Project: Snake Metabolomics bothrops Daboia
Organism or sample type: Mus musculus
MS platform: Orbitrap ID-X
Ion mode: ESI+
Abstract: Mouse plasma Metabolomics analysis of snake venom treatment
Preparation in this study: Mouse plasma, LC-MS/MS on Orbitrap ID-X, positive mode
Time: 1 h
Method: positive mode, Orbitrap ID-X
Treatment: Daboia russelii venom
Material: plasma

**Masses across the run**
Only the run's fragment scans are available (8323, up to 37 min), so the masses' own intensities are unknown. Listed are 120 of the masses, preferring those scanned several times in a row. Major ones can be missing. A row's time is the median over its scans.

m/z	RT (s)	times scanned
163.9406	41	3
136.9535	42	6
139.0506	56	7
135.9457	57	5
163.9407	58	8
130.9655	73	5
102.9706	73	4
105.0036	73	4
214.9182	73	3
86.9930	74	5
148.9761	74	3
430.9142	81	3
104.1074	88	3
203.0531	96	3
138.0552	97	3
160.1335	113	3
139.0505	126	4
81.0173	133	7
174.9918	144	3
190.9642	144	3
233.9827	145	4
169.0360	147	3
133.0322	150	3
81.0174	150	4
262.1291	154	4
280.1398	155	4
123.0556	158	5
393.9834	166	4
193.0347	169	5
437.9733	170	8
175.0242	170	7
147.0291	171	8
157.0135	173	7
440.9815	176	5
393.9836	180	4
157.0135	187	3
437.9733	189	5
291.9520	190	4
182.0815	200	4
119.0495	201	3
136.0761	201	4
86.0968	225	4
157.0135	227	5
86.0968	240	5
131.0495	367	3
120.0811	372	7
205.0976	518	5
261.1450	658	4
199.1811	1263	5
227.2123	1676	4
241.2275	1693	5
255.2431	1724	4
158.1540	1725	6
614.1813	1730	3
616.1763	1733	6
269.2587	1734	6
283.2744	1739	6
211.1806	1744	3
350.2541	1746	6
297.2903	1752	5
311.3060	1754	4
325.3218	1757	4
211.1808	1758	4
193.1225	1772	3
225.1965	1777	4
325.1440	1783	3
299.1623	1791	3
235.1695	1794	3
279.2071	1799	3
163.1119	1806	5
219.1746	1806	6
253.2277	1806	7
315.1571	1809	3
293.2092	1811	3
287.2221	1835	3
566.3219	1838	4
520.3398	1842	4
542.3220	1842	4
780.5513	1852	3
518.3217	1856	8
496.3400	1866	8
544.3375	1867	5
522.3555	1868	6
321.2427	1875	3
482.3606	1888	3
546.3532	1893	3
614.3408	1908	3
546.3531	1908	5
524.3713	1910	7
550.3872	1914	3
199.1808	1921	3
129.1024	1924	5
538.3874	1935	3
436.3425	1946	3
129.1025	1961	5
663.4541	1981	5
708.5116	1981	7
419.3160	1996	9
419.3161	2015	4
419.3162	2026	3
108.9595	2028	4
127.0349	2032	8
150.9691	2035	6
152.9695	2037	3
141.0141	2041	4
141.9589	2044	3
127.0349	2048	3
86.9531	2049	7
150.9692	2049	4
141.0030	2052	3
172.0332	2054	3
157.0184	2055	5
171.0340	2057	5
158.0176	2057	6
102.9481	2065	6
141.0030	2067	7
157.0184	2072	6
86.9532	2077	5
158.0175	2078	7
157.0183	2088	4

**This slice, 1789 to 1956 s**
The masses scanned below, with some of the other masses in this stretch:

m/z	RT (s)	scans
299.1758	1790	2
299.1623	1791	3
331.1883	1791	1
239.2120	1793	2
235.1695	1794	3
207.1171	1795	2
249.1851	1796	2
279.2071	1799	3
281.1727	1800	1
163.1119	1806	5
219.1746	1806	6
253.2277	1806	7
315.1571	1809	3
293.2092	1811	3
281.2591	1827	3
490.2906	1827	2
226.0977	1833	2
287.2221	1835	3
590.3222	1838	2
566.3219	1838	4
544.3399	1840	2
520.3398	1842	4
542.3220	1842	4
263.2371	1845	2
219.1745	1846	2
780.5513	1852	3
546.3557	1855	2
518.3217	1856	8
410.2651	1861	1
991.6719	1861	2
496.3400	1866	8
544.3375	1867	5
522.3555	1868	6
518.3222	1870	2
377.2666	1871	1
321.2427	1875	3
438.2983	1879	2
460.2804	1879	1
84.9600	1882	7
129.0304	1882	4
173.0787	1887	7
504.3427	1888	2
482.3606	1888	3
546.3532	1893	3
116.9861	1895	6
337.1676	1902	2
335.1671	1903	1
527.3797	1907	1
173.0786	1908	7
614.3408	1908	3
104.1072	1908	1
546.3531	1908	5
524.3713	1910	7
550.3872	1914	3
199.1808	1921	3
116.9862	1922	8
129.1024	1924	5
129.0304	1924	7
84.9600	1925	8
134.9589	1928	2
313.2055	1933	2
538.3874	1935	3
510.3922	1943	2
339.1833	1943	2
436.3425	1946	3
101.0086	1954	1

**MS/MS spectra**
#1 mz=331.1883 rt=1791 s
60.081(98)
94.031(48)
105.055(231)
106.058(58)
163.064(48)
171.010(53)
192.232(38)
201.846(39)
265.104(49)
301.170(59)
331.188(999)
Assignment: No formula scored well. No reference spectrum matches.

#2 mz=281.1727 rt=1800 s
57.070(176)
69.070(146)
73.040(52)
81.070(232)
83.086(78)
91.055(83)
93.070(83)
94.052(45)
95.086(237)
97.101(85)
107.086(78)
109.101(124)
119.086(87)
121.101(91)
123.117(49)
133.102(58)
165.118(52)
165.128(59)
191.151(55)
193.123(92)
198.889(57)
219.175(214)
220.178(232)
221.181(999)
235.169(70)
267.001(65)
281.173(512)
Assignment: Best ion formula, uncertain: C14H26NaO4+. A better scan would help confirm this.

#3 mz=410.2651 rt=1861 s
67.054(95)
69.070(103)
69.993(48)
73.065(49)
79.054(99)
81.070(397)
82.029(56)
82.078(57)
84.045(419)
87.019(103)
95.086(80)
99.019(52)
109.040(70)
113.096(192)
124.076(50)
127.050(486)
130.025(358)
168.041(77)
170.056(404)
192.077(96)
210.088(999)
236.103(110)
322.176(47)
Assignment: No formula scored well. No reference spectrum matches.

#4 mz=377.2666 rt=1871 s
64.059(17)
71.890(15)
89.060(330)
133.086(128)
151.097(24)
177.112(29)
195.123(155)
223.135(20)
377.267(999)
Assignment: Candidate ion formulas, none certain: C18H37N2O6+ 0.10. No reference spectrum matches.

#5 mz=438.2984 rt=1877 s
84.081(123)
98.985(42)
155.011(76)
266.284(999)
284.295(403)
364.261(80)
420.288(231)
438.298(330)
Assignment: Lipid LPE O-16:1 (C21H44NO6P, [M+H]+), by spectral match.
Fragment ions: 84.081 C5H10N+; 98.985 H4O4P+; 155.011 C3H8O5P+; 266.284 C18H36N+; 284.295 C18H38NO+; 364.261 C18H39NO4P+; 420.288 C21H43NO5P+; 438.298 C21H45NO6P+ (precursor)

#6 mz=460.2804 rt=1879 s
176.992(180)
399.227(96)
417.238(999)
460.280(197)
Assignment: Comes out with scan 5, and the two masses fit one molecule, C21H44NO6P, as [M+H]+ there and [M+Na]+ here. Tentatively the lipid LPE O-16:1 (C21H44NO6P, [M+Na]+). Estimated probability 0.54.
Fragment ions: 176.992 C3H7NaO5P+; 399.227 C19H37NaO5P+; 417.238 C19H39NaO6P+; 460.280 C21H44NNaO6P+ (precursor)

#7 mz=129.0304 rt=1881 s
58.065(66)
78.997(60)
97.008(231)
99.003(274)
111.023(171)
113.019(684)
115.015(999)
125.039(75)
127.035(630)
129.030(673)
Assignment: Probably not a sample metabolite as such: magnesium adduct ion, MgC6H5N2+. Estimated probability 0.94.

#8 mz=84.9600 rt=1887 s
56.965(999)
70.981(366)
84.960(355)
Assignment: Probably not a sample metabolite as such: calcium adduct ion, CaCHO2+. Estimated probability 0.93.

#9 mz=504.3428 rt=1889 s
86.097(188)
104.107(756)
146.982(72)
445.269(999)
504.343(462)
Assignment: Tentatively the lipid LPC O-16:0 (C24H52NO6P, [M+Na]+). Estimated probability 0.64.
Fragment ions: 86.097 C5H12N+; 104.107 C5H14NO+; 146.982 C2H5NaO4P+; 445.269 C21H43NaO6P+; 504.343 C24H52NNaO6P+ (precursor)

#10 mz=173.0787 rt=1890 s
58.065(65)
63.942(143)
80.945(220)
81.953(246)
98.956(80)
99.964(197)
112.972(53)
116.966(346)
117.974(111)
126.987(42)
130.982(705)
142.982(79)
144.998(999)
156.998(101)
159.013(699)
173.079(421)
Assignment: Best ion formula, uncertain: C6H14NaO4+. Much of the strong signal is not assigned to this ion.

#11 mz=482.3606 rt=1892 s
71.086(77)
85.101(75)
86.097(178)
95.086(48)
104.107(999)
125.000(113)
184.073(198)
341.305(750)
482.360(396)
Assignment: Comes out with scan 9, and together they fit one molecule, C24H52NO6P, as [M+Na]+ there and [M+H]+ here. [M+H]+ of C24H52NO6P. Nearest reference: LPC O-16:0; the fit is partial.
Fragment ions: 71.086 C5H11+; 85.101 C6H13+; 86.097 C5H12N+; 104.107 C5H14NO+; 125.000 C2H6O4P+; 184.073 C5H15NO4P+; 482.360 C24H53NO6P+ (precursor)

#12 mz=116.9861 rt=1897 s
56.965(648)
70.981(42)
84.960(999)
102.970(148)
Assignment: Reads as inorganic or metal-containing ion. Estimated probability 0.80.

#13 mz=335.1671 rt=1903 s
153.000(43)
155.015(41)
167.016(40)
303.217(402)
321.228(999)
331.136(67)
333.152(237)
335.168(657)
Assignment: Probably not a sample metabolite as such: iron adduct ion, FeC18H31O2+. A better scan would help confirm this. Estimated probability 0.73.

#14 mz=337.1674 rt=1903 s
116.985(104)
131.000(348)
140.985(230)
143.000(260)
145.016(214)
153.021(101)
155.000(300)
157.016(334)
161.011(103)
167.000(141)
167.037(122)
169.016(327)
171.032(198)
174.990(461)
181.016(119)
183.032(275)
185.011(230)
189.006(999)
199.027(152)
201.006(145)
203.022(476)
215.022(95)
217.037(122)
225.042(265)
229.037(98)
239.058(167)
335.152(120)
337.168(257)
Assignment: Reads as metal adduct ion. Estimated probability 0.88.

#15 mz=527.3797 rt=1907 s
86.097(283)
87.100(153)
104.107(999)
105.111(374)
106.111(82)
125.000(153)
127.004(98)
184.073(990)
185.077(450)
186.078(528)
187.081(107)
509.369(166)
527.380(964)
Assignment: Mass differences fit H2O to 509.369. No formula scored well. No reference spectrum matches.

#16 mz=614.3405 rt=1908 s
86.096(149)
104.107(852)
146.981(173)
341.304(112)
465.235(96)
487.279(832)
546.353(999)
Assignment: No formula scored well. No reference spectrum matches.

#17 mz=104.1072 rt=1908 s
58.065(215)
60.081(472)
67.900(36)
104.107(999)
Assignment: Best ion formula, uncertain: C5H14NO+. May be an in-source fragment. Estimated probability 0.80.
Fragment ions: 58.065 C3H8N+; 60.081 C3H10N+; 104.107 C5H14NO+ (precursor)

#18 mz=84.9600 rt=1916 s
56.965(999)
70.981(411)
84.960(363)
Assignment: Probably not a sample metabolite as such: calcium adduct ion, CaCHO2+. Estimated probability 0.93.

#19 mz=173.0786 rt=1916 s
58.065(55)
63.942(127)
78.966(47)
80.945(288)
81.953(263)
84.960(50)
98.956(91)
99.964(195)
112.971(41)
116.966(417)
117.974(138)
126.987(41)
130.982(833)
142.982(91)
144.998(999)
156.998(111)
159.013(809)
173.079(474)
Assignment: Best ion formula, uncertain: C6H14NaO4+. Much of the strong signal is not assigned to this ion.

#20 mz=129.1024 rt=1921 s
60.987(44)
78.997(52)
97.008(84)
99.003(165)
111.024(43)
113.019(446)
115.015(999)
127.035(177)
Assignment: Ion formula C6H13N2O+; adduct and structure open. May be an in-source fragment. Much of the strong signal is not assigned to this ion.

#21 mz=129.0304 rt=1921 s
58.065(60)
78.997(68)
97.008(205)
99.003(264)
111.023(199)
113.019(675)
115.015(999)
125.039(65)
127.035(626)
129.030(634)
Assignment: Probably not a sample metabolite as such: magnesium adduct ion, MgC6H5N2+. Estimated probability 0.94.

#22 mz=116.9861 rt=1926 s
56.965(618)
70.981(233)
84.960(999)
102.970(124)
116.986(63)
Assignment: Reads as inorganic or metal-containing ion. Estimated probability 0.80.

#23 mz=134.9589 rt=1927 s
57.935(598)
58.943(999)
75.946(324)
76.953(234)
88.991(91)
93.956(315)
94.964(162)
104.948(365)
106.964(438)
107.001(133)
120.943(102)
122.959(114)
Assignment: Reads as inorganic or metal-containing ion. Estimated probability 0.80.

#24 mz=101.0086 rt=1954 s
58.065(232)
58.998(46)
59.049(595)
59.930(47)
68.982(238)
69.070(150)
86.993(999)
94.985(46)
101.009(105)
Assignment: Probably not a sample metabolite as such: magnesium adduct ion, MgC2H5O3+. Estimated probability 0.75.

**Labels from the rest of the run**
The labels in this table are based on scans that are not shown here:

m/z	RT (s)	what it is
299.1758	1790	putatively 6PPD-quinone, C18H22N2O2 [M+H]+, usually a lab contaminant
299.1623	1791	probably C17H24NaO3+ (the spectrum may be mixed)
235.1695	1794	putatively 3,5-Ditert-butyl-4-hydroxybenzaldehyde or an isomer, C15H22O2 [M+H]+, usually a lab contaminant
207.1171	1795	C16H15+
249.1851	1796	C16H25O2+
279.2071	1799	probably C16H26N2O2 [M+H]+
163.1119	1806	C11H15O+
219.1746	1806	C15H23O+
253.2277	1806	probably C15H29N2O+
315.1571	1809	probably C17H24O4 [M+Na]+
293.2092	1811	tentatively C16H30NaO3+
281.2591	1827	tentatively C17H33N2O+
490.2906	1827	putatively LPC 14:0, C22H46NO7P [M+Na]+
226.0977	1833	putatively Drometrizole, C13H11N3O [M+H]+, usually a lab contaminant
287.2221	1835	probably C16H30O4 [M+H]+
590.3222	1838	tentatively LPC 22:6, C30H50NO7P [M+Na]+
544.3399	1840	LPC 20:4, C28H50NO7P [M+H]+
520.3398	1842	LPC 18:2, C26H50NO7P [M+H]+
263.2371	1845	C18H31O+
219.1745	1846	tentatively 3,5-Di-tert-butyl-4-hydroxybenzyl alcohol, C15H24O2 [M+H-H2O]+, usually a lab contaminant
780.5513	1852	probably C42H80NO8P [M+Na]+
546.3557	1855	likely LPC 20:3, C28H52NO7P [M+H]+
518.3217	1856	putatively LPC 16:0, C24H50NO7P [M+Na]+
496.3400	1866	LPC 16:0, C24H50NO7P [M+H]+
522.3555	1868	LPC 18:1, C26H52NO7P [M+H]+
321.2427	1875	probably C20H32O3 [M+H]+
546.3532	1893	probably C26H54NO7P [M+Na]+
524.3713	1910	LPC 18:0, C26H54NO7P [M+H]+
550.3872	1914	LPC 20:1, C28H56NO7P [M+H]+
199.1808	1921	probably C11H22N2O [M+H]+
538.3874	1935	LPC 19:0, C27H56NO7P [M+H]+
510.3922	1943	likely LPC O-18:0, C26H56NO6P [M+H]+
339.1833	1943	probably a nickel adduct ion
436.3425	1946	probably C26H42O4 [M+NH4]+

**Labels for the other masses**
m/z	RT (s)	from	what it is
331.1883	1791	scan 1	no label
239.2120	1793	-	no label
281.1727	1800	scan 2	tentatively C14H26NaO4+
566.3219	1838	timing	probably [M+Na]+ of the molecule that gives 544.3399 (LPC 20:4)
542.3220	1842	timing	probably [M+Na]+ of the molecule that gives 520.3398 (LPC 18:2)
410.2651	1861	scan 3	no label
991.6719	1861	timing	probably [2M+H]+ of the molecule that gives 518.3217 (putatively LPC 16:0)
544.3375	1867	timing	probably [M+Na]+ of the molecule that gives 522.3555 (LPC 18:1)
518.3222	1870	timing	probably [M+Na]+ of the molecule that gives 496.3400 (LPC 16:0)
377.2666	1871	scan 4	no label
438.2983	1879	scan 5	putatively LPE O-16:1, C21H44NO6P [M+H]+
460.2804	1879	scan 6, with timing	probably [M+Na]+ of the molecule that gives 438.2983 (putatively LPE O-16:1)
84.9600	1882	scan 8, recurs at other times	probably a calcium adduct ion (perhaps background, or a peak's tail)
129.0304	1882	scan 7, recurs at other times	probably a magnesium adduct ion (perhaps background, or a peak's tail)
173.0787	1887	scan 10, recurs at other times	tentatively C6H14NaO4+ (the spectrum may be mixed) (perhaps background, or a peak's tail)
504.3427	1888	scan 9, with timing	probably [M+Na]+ of the molecule that gives 482.3606 (tentatively LPC O-16:0 or an isomer)
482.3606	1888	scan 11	tentatively LPC O-16:0 or an isomer, C24H52NO6P [M+H]+
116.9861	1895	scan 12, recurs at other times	probably an inorganic or metal-containing ion (perhaps background, or a peak's tail)
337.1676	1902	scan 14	probably a metal adduct ion
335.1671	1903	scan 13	probably an iron adduct ion
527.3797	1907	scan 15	no label
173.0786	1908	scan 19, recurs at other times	tentatively C6H14NaO4+ (the spectrum may be mixed) (perhaps background, or a peak's tail)
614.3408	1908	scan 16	no label
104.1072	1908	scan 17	tentatively C5H14NO+
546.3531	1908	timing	probably [M+Na]+ of the molecule that gives 524.3713 (LPC 18:0)
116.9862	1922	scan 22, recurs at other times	probably an inorganic or metal-containing ion (perhaps background, or a peak's tail)
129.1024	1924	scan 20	probably C6H13N2O+ (the spectrum may be mixed)
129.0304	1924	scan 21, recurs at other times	probably a magnesium adduct ion (perhaps background, or a peak's tail)
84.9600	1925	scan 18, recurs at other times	probably a calcium adduct ion (perhaps background, or a peak's tail)
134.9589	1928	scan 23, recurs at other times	probably an inorganic or metal-containing ion (perhaps background, or a peak's tail)
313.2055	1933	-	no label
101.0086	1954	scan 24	probably a magnesium adduct ion

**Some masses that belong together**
- At 1840 s, 2 masses probably come from one molecule, LPC 20:4 (C28H50NO7P): 544.3399 [M+H]+ and 566.3219 [M+Na]+.
- At 1842 s, 2 masses probably come from one molecule, LPC 18:2 (C26H50NO7P): 520.3398 [M+H]+ and 542.3220 [M+Na]+.
- At 1856 s, 2 masses probably come from one molecule, putatively LPC 16:0 (C24H50NO7P): 518.3217 [M+Na]+ and 991.6719 [2M+H]+.
- At 1866 s, 2 masses probably come from one molecule, LPC 16:0 (C24H50NO7P): 496.3400 [M+H]+ and 518.3222 [M+Na]+.
- At 1868 s, 2 masses probably come from one molecule, LPC 18:1 (C26H52NO7P): 522.3555 [M+H]+ and 544.3375 [M+Na]+.
- At 1879 s, 2 masses probably come from one molecule, putatively LPE O-16:1 (C21H44NO6P): 438.2983 [M+H]+ and 460.2804 [M+Na]+.
- At 1888 s, 2 masses probably come from one molecule, tentatively LPC O-16:0 or an isomer (C24H52NO6P): 482.3606 [M+H]+ and 504.3427 [M+Na]+.
- At 1910 s, 2 masses probably come from one molecule, LPC 18:0 (C26H54NO7P): 524.3713 [M+H]+ and 546.3531 [M+Na]+.